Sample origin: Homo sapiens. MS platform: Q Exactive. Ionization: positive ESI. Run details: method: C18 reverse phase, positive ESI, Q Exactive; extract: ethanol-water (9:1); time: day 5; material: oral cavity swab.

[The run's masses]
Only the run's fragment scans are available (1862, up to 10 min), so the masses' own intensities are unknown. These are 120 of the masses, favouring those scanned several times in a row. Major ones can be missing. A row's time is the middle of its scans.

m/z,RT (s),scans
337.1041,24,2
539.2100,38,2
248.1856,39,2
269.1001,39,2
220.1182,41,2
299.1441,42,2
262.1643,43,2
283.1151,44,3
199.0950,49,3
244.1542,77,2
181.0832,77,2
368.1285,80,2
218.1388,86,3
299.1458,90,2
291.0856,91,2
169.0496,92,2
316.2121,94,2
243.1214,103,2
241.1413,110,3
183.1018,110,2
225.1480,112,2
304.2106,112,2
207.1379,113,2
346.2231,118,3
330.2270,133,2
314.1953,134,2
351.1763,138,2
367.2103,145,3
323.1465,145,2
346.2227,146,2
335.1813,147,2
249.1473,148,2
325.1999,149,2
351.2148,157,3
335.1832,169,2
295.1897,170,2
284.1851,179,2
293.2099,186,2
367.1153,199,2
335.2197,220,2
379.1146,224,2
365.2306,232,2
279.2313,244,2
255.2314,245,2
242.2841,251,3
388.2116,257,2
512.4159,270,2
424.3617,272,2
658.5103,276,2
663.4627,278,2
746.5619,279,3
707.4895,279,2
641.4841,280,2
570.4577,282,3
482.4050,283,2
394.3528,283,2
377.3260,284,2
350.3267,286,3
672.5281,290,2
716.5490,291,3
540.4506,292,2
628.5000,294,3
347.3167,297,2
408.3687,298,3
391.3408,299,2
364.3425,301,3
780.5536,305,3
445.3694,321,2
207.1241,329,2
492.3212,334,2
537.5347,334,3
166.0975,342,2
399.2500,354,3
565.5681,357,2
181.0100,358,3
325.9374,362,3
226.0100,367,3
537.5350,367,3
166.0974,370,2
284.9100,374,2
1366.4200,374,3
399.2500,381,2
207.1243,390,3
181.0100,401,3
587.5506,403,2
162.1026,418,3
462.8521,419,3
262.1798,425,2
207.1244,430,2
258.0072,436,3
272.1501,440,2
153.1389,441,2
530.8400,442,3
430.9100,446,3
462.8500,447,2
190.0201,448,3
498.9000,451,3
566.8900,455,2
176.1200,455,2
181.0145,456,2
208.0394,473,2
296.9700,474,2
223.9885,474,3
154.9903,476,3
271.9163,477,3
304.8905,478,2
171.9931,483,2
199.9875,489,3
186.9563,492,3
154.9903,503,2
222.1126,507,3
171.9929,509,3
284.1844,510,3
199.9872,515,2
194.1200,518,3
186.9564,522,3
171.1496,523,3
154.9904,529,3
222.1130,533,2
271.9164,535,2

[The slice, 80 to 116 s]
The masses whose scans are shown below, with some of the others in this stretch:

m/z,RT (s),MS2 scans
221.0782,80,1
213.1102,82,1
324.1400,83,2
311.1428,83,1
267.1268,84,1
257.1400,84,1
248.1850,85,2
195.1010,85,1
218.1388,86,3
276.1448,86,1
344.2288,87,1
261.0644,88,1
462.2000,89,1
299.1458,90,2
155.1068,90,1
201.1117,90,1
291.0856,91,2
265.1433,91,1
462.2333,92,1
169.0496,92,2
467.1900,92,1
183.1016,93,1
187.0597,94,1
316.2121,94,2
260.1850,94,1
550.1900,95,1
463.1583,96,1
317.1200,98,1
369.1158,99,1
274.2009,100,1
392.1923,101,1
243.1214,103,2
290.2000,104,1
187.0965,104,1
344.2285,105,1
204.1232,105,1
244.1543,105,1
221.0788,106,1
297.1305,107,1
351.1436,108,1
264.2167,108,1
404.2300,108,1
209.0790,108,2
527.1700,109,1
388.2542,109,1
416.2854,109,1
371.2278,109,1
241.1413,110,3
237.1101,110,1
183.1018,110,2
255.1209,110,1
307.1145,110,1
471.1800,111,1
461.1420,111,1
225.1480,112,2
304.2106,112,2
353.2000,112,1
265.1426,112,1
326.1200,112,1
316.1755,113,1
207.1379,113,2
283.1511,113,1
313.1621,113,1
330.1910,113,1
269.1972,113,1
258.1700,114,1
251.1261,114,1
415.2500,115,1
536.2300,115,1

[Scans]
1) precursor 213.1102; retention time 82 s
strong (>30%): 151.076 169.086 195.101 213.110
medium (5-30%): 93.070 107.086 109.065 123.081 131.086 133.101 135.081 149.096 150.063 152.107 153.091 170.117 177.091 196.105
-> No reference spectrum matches. No formula scored well. By mass alone: 133.101 C10H13+, 107.086 C8H11+, 93.070 C7H9+.

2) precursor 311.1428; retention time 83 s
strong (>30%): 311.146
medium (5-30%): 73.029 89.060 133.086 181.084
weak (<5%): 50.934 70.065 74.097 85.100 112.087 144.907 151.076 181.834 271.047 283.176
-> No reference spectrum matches. No formula scored well. By mass alone: 89.060 C4H9O2+, 85.100 C6H13+, 74.097 C4H12N+, 73.029 C3H5O2+, 70.065 C4H8N+.

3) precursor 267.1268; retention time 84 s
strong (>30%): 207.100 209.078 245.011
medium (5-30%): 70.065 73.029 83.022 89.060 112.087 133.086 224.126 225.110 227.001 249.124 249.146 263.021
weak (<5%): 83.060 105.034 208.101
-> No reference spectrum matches. No formula scored well. By mass alone: 89.060 C4H9O2+, 73.029 C3H5O2+, 70.065 C4H8N+.

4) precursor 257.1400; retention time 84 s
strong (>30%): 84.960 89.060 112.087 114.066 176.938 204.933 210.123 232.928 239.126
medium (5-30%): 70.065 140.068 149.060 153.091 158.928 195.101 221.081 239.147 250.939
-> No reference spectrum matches. No formula scored well. By mass alone: 89.060 C4H9O2+, 70.065 C4H8N+.

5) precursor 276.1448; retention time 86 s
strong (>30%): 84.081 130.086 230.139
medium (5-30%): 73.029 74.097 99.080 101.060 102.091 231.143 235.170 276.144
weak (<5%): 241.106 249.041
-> Ion formula probably C13H18N5O2+. Confidence 0.61.
Peak formulas, by exact mass:
- 73.029 C3H5O2+
- 74.097 C4H12N+
- 84.081 C5H10N+
- 99.080 C6H11O+
- 101.060 C5H9O2+
- 102.091 C5H12NO+
- 130.086 C6H12NO2+
- 230.139 C12H16N5+
- 276.144 precursor

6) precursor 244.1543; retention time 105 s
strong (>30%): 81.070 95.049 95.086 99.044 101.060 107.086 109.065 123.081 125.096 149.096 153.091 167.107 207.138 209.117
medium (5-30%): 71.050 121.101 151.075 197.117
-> Likely formula C12H18O4 ([M+NH4]+, ion C12H22NO4+). Confidence 0.86.
Peak formulas, by exact mass:
- 71.050 C4H7O+
- 81.070 C6H9+
- 95.049 C6H7O+
- 95.086 C7H11+
- 99.044 C5H7O2+
- 101.060 C5H9O2+
- 107.086 C8H11+
- 109.065 C7H9O+
- 121.101 C9H13+
- 123.081 C8H11O+
- 125.096 C8H13O+
- 149.096 C10H13O+
- 151.075 C9H11O2+
- 153.091 C9H13O2+
- 167.107 C10H15O2+
- 197.117 C11H17O3+
- 209.117 C12H17O3+

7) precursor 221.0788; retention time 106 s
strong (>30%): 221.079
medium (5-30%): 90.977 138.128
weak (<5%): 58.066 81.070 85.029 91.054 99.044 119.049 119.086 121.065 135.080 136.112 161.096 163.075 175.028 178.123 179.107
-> Ion formula probably C10H14NaO4+. A better scan would help confirm this.

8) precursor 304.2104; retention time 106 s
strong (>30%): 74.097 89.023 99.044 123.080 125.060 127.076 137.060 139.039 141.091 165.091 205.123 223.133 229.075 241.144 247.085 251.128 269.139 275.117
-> Ion formula probably C15H30NO5+. This spectrum alone may not be enough to confirm it. Confidence 0.51.
Peak formulas, by exact mass:
- 89.023 C3H5O3+
- 99.044 C5H7O2+
- 123.080 C8H11O+
- 125.060 C7H9O2+
- 127.076 C7H11O2+
- 137.060 C8H9O2+
- 139.039 C7H7O3+
- 141.091 C8H13O2+
- 165.091 C10H13O2+
- 205.123 C13H17O2+
- 223.133 C13H19O3+
- 241.144 C13H21O4+

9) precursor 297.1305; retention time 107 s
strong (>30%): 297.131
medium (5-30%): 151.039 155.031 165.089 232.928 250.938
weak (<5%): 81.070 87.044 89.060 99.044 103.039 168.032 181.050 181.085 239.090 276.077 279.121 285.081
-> Likely formula C13H22O6 ([M+Na]+, ion C13H22NaO6+). Confidence 0.76.
Peak formulas, by exact mass:
- 81.070 C6H9+
- 87.044 C4H7O2+
- 89.060 C4H9O2+
- 99.044 C5H7O2+
- 103.039 C4H7O3+
- 151.039 C8H7O3+
- 155.031 C5H8NaO4+
- 165.089 C8H14NaO2+
- 181.085 C10H13O3+
- 279.121 C13H20NaO5+
- 297.131 precursor

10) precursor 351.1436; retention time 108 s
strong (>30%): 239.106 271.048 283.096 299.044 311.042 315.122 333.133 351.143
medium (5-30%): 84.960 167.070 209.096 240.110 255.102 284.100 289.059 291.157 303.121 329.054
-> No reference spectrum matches. Tentative formulas, best first: C18H23O7+ 0.87. The first would be C18H22O7 as [M+H]+. Assuming C18H23O7+: assigned ions: 333.133 C18H21O6+, 315.122 C18H19O5+, 303.121 C17H19O5+, 283.096 C17H15O4+, 255.102 C16H15O3+, 239.106 C16H15O2+, 209.096 C15H13O+, 167.070 C9H11O3+. Neutral losses: H2O to 333.133, 2 H2O to 315.122.

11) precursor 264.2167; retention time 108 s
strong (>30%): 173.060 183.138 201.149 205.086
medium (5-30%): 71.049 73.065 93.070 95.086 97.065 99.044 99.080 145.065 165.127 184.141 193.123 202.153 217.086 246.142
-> Likely formula C13H26O4 ([M+NH4]+, ion C13H30NO4+). Confidence 0.75.
Peak formulas, by exact mass:
- 71.049 C4H7O+
- 73.065 C4H9O+
- 93.070 C7H9+
- 95.086 C7H11+
- 97.065 C6H9O+
- 99.044 C5H7O2+
- 99.080 C6H11O+
- 165.127 C11H17O+
- 183.138 C11H19O2+
- 201.149 C11H21O3+

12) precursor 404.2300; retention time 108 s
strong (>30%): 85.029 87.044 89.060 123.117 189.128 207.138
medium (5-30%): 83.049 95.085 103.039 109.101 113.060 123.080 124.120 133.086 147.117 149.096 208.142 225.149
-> Tentatively CC(=O)C=C(O)C1=C(C)CC(OC2OC(CO)C(O)C(O)C2O)CC1(C)C or a related isomer (C19H30O8, [M+NH4]+). Confidence 0.51. Likely class: Prenol lipids.
Possible structures for C19H30O8 [M+NH4]+ (probability):
- CC(=O)C=C(O)C1=C(C)CC(OC2OC(CO)C(O)C(O)C2O)CC1(C)C: 0.30
- CC(=O)C=CC12OC1(C)CC(OC1OC(CO)C(O)C(O)C1O)CC2(C)C: 0.05
- Citroside A, CC(=O)C=C=C1C(C)(C)CC(O)CC1(C)OC1OC(CO)C(O)C(O)C1O: 0.04
- something else: 0.61
Peak formulas, by exact mass:
- 83.049 C5H7O+
- 85.029 C4H5O2+
- 87.044 C4H7O2+
- 89.060 C4H9O2+
- 95.085 C7H11+
- 103.039 C4H7O3+
- 109.101 C8H13+
- 113.060 C6H9O2+
- 123.080 C8H11O+
- 123.117 C9H15+
- 133.086 C6H13O3+
- 147.117 C11H15+
- 149.096 C10H13O+
- 189.128 C13H17O+
- 207.138 C13H19O2+
- 225.149 C13H21O3+

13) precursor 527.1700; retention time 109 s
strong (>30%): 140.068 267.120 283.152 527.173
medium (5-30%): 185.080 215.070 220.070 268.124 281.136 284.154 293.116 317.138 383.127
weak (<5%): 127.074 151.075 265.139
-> Likely formula C22H32O13 ([M+Na]+, ion C22H32NaO13+). A better scan would help confirm this. Confidence 0.82.
Possible structures for C22H32O13 [M+Na]+ (probability):
- COc1cc(CC(O)CO)ccc1OC1OC(COC(=O)CC(C)(O)CC(=O)O)C(O)C(O)C1O (in silico): 0.13
- something else: 0.87
Peak formulas, by exact mass:
- 151.075 C9H11O2+
- 185.080 C9H13O4+
- 215.070 C13H11O3+
- 265.139 C13H22NaO4+
- 267.120 C12H20NaO5+
- 283.152 C13H24NaO5+
- 293.116 C19H17O3+
- 527.173 precursor

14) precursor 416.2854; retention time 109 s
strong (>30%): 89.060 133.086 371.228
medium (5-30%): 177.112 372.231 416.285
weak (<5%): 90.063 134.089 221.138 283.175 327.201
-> Likely formula C18H38O9 ([M+NH4]+, ion C18H42NO9+). Confidence 0.84. Likely class: Organooxygen compounds.
Possible structures for C18H38O9 [M+NH4]+ (probability):
- 3,6,9,12,15,18,21,24-octaoxahexacosan-1-ol, CCOCCOCCOCCOCCOCCOCCOCCOCCO: 0.41
- something else: 0.59
Peak formulas, by exact mass:
- 89.060 C4H9O2+
- 133.086 C6H13O3+
- 177.112 C8H17O4+
- 221.138 C10H21O5+
- 283.175 C12H27O7+
- 327.201 C14H31O8+
- 371.228 C16H35O9+
- 416.285 precursor

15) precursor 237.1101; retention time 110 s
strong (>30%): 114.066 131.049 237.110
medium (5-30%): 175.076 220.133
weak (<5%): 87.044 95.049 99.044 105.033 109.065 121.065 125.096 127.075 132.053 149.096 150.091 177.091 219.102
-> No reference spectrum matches. No formula scored well. By mass alone: 87.044 C4H7O2+.

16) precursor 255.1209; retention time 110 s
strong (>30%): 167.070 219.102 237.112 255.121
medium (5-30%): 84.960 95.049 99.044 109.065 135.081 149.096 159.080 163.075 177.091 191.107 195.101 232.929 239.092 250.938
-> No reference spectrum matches. No formula scored well. Neutral losses: H2O to 237.112, C2H4O2 to 195.101.

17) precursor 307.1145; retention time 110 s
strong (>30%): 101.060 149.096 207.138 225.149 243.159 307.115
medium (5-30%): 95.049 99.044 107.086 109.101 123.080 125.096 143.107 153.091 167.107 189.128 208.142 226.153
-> Likely formula C14H20O6 ([M+Na]+, ion C14H20NaO6+). Another ion of the same compound would help confirm this. Confidence 0.82.
Peak formulas, by exact mass:
- 95.049 C6H7O+
- 99.044 C5H7O2+
- 101.060 C5H9O2+
- 107.086 C8H11+
- 109.101 C8H13+
- 123.080 C8H11O+
- 125.096 C8H13O+
- 143.107 C8H15O2+
- 149.096 C10H13O+
- 153.091 C9H13O2+
- 167.107 C10H15O2+
- 189.128 C13H17O+
- 307.115 precursor

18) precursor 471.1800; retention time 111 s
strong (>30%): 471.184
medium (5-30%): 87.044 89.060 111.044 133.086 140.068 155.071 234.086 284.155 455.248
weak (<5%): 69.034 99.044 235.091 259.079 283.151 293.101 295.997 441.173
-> Likely formula C20H32O11 ([M+Na]+, ion C20H32NaO11+). A better scan would help confirm this. Confidence 0.76.
Possible structures for C20H32O11 [M+Na]+ (probability):
- COc1cc(OC(CO)COC2OC(CO)C(O)C(O)C2O)c(OC)cc1CCCO: 0.11
- COc1cc(CCCO)cc(OC)c1OC(CO)COC1OC(CO)C(O)C(O)C1O (in silico): 0.09
- something else: 0.80
Peak formulas, by exact mass:
- 69.034 C4H5O+
- 87.044 C4H7O2+
- 89.060 C4H9O2+
- 99.044 C5H7O2+
- 111.044 C6H7O2+
- 133.086 C6H13O3+
- 155.071 C8H11O3+
- 259.079 C9H16NaO7+
- 283.151 C13H24NaO5+
- 293.101 C13H18NaO6+
- 441.173 C19H30NaO10+
- 471.184 precursor

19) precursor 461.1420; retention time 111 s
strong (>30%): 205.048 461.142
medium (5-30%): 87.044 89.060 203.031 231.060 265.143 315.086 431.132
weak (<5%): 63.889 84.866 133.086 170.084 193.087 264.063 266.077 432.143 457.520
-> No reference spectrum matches. No formula scored well. Neutral losses: CH2O to 431.132, C6H10O4 to 315.086. By mass alone: 89.060 C4H9O2+, 87.044 C4H7O2+.

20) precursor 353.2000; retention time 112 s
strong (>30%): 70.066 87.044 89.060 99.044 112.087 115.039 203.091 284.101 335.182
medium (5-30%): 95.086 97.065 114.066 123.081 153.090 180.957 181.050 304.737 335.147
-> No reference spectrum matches. No formula scored well. By mass alone: 115.039 C5H7O3+, 95.086 C7H11+, 89.060 C4H9O2+, 87.044 C4H7O2+, 70.066 C4H8N+.

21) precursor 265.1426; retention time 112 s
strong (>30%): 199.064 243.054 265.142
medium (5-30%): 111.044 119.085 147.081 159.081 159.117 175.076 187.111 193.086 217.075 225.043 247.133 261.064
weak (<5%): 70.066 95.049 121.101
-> Composition C15H21O4+; not identified further. A better scan would help confirm this. Much of the strong signal is not assigned to this ion.

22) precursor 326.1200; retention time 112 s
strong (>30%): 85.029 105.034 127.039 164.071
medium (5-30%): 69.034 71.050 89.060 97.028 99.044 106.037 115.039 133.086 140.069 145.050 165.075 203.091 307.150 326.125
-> Ion formula probably C15H20NO7+. Confidence 0.72.
Peak formulas, by exact mass:
- 69.034 C4H5O+
- 71.050 C4H7O+
- 85.029 C4H5O2+
- 89.060 C4H9O2+
- 97.028 C5H5O2+
- 99.044 C5H7O2+
- 105.034 C7H5O+
- 115.039 C5H7O3+
- 127.039 C6H7O3+
- 133.086 C6H13O3+
- 145.050 C6H9O4+
- 164.071 C9H10NO2+
- 203.091 C9H15O5+
- 326.125 precursor

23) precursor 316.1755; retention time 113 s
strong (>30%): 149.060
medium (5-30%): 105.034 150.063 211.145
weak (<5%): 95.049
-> [M+NH4]+ of C15H22O6, probably 2-[2-[2-(2-hydroxyethoxy)ethoxy]ethoxy]ethyl benzoate, O=C(OCCOCCOCCOCCO)c1ccccc1. Confidence 0.73. Likely class: Benzene and substituted derivatives.
Possible structures for C15H22O6 [M+NH4]+ (probability):
- 2-[2-[2-(2-hydroxyethoxy)ethoxy]ethoxy]ethyl benzoate, O=C(OCCOCCOCCOCCO)c1ccccc1: 0.73
- something else: 0.27
Peak formulas, by exact mass:
- 95.049 C6H7O+
- 105.034 C7H5O+ benzoyl
- 149.060 C9H9O2+

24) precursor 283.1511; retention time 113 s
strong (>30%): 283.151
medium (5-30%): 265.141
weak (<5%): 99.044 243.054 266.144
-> Likely formula C13H24O5 ([M+Na]+, ion C13H24NaO5+). Confidence 0.79.
Peak formulas, by exact mass:
- 99.044 C5H7O2+
- 265.141 C13H22NaO4+
- 283.151 precursor

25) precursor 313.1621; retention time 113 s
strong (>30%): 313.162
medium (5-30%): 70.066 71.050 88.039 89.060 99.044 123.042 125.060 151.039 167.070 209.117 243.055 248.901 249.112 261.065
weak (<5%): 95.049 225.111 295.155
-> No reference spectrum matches. No formula scored well. By mass alone: 89.060 C4H9O2+, 88.039 C3H6NO2+, 70.066 C4H8N+.

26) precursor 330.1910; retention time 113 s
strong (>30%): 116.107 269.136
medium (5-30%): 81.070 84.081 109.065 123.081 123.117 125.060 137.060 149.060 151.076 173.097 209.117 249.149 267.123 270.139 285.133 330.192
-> Ion formula probably C16H28NO6+.

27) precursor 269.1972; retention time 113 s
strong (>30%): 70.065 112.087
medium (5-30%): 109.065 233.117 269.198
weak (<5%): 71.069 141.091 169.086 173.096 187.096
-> Ion formula probably C13H25N4O2+. Confidence 0.71.
Peak formulas, by exact mass:
- 70.065 C4H8N+
- 109.065 C7H9O+
- 112.087 C5H10N3+
- 141.091 C8H13O2+
- 269.198 precursor

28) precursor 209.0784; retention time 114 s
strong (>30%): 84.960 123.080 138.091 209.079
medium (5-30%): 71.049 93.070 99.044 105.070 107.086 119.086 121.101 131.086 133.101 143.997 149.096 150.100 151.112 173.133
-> Ion formula probably C9H14NaO4+.

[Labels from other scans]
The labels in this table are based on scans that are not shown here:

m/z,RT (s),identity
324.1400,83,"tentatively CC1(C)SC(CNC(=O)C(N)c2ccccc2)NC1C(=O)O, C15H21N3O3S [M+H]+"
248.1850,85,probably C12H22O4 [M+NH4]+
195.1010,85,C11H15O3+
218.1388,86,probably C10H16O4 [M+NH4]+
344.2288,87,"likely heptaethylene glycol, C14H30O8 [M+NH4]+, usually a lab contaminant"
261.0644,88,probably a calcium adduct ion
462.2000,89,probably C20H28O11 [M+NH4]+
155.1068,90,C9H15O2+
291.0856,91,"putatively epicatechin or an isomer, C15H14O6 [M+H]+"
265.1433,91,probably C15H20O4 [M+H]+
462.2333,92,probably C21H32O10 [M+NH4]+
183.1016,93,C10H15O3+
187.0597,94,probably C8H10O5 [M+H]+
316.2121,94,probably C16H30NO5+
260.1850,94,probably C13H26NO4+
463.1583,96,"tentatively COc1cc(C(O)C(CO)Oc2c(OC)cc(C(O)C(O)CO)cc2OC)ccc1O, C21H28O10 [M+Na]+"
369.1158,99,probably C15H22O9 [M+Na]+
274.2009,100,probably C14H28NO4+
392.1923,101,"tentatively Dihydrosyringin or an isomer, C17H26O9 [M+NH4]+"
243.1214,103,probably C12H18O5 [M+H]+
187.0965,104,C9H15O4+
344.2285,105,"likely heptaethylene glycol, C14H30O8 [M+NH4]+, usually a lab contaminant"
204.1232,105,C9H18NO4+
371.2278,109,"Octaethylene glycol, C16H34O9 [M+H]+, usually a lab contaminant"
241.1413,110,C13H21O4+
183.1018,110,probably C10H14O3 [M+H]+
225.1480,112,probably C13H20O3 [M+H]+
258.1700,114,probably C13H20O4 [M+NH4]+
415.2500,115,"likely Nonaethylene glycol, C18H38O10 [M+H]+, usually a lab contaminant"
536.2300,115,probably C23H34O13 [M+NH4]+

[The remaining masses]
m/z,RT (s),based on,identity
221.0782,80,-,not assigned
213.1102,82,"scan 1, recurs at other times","not assigned (perhaps background, or a peak's tail)"
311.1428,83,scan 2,not assigned
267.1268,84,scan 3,not assigned
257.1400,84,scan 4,not assigned
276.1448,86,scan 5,tentatively C13H18N5O2+
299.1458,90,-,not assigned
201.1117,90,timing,probably [M+H]+ of the molecule that gives 218.1388 (C10H16O4)
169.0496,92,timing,probably [M+H-H2O]+ of the molecule that gives 187.0597 (C8H10O5)
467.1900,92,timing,probably [M+Na]+ of the molecule that gives 462.2333 (C21H32O10)
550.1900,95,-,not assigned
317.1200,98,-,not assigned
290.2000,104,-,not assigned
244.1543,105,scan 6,probably C12H18O4 [M+NH4]+
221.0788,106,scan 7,tentatively C10H14NaO4+
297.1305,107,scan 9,probably C13H22O6 [M+Na]+
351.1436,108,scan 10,not assigned
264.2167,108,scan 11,probably C13H26O4 [M+NH4]+
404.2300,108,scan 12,"tentatively CC(=O)C=C(O)C1=C(C)CC(OC2OC(CO)C(O)C(O)C2O)CC1(C)C or an isomer, C19H30O8 [M+NH4]+"
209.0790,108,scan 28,tentatively C9H14NaO4+
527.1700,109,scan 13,probably C22H32O13 [M+Na]+
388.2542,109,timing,"probably [M+NH4]+ of the molecule that gives 371.2278 (Octaethylene glycol), usually a lab contaminant"
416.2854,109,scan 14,"probably C18H38O9 [M+NH4]+, in a PEG-type series, so probably a contaminant"
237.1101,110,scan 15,not assigned
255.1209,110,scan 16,not assigned
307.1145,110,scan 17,probably C14H20O6 [M+Na]+
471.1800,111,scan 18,probably C20H32O11 [M+Na]+
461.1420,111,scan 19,not assigned
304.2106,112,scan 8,tentatively C15H30NO5+
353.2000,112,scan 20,not assigned
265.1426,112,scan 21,probably C15H21O4+ (the spectrum may be mixed)
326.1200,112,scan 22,tentatively C15H20NO7+
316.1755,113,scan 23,"likely 2-[2-[2-(2-hydroxyethoxy)ethoxy]ethoxy]ethyl benzoate, C15H22O6 [M+NH4]+, usually a lab contaminant"
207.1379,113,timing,probably [M+H-H2O]+ of the molecule that gives 225.1480 (C13H20O3)
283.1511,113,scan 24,probably C13H24O5 [M+Na]+
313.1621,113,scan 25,not assigned
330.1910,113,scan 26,tentatively C16H28NO6+
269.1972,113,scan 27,tentatively C13H25N4O2+
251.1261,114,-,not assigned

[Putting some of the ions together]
- At 86 s, 2 masses probably come from one molecule, C10H16O4: 218.1388 [M+NH4]+ and 201.1117 [M+H]+.
- At 92 s, 2 masses probably come from one molecule, C21H32O10: 462.2333 [M+NH4]+ and 467.1900 [M+Na]+.
- At 94 s, 2 masses probably come from one molecule, C8H10O5: 187.0597 [M+H]+ and 169.0496 [M+H-H2O]+.
- At 109 s, 2 masses probably come from one molecule, Octaethylene glycol (C16H34O9), usually a lab contaminant: 371.2278 [M+H]+ and 388.2542 [M+NH4]+.
- At 112 s, 2 masses probably come from one molecule, C13H20O3: 225.1480 [M+H]+ and 207.1379 [M+H-H2O]+.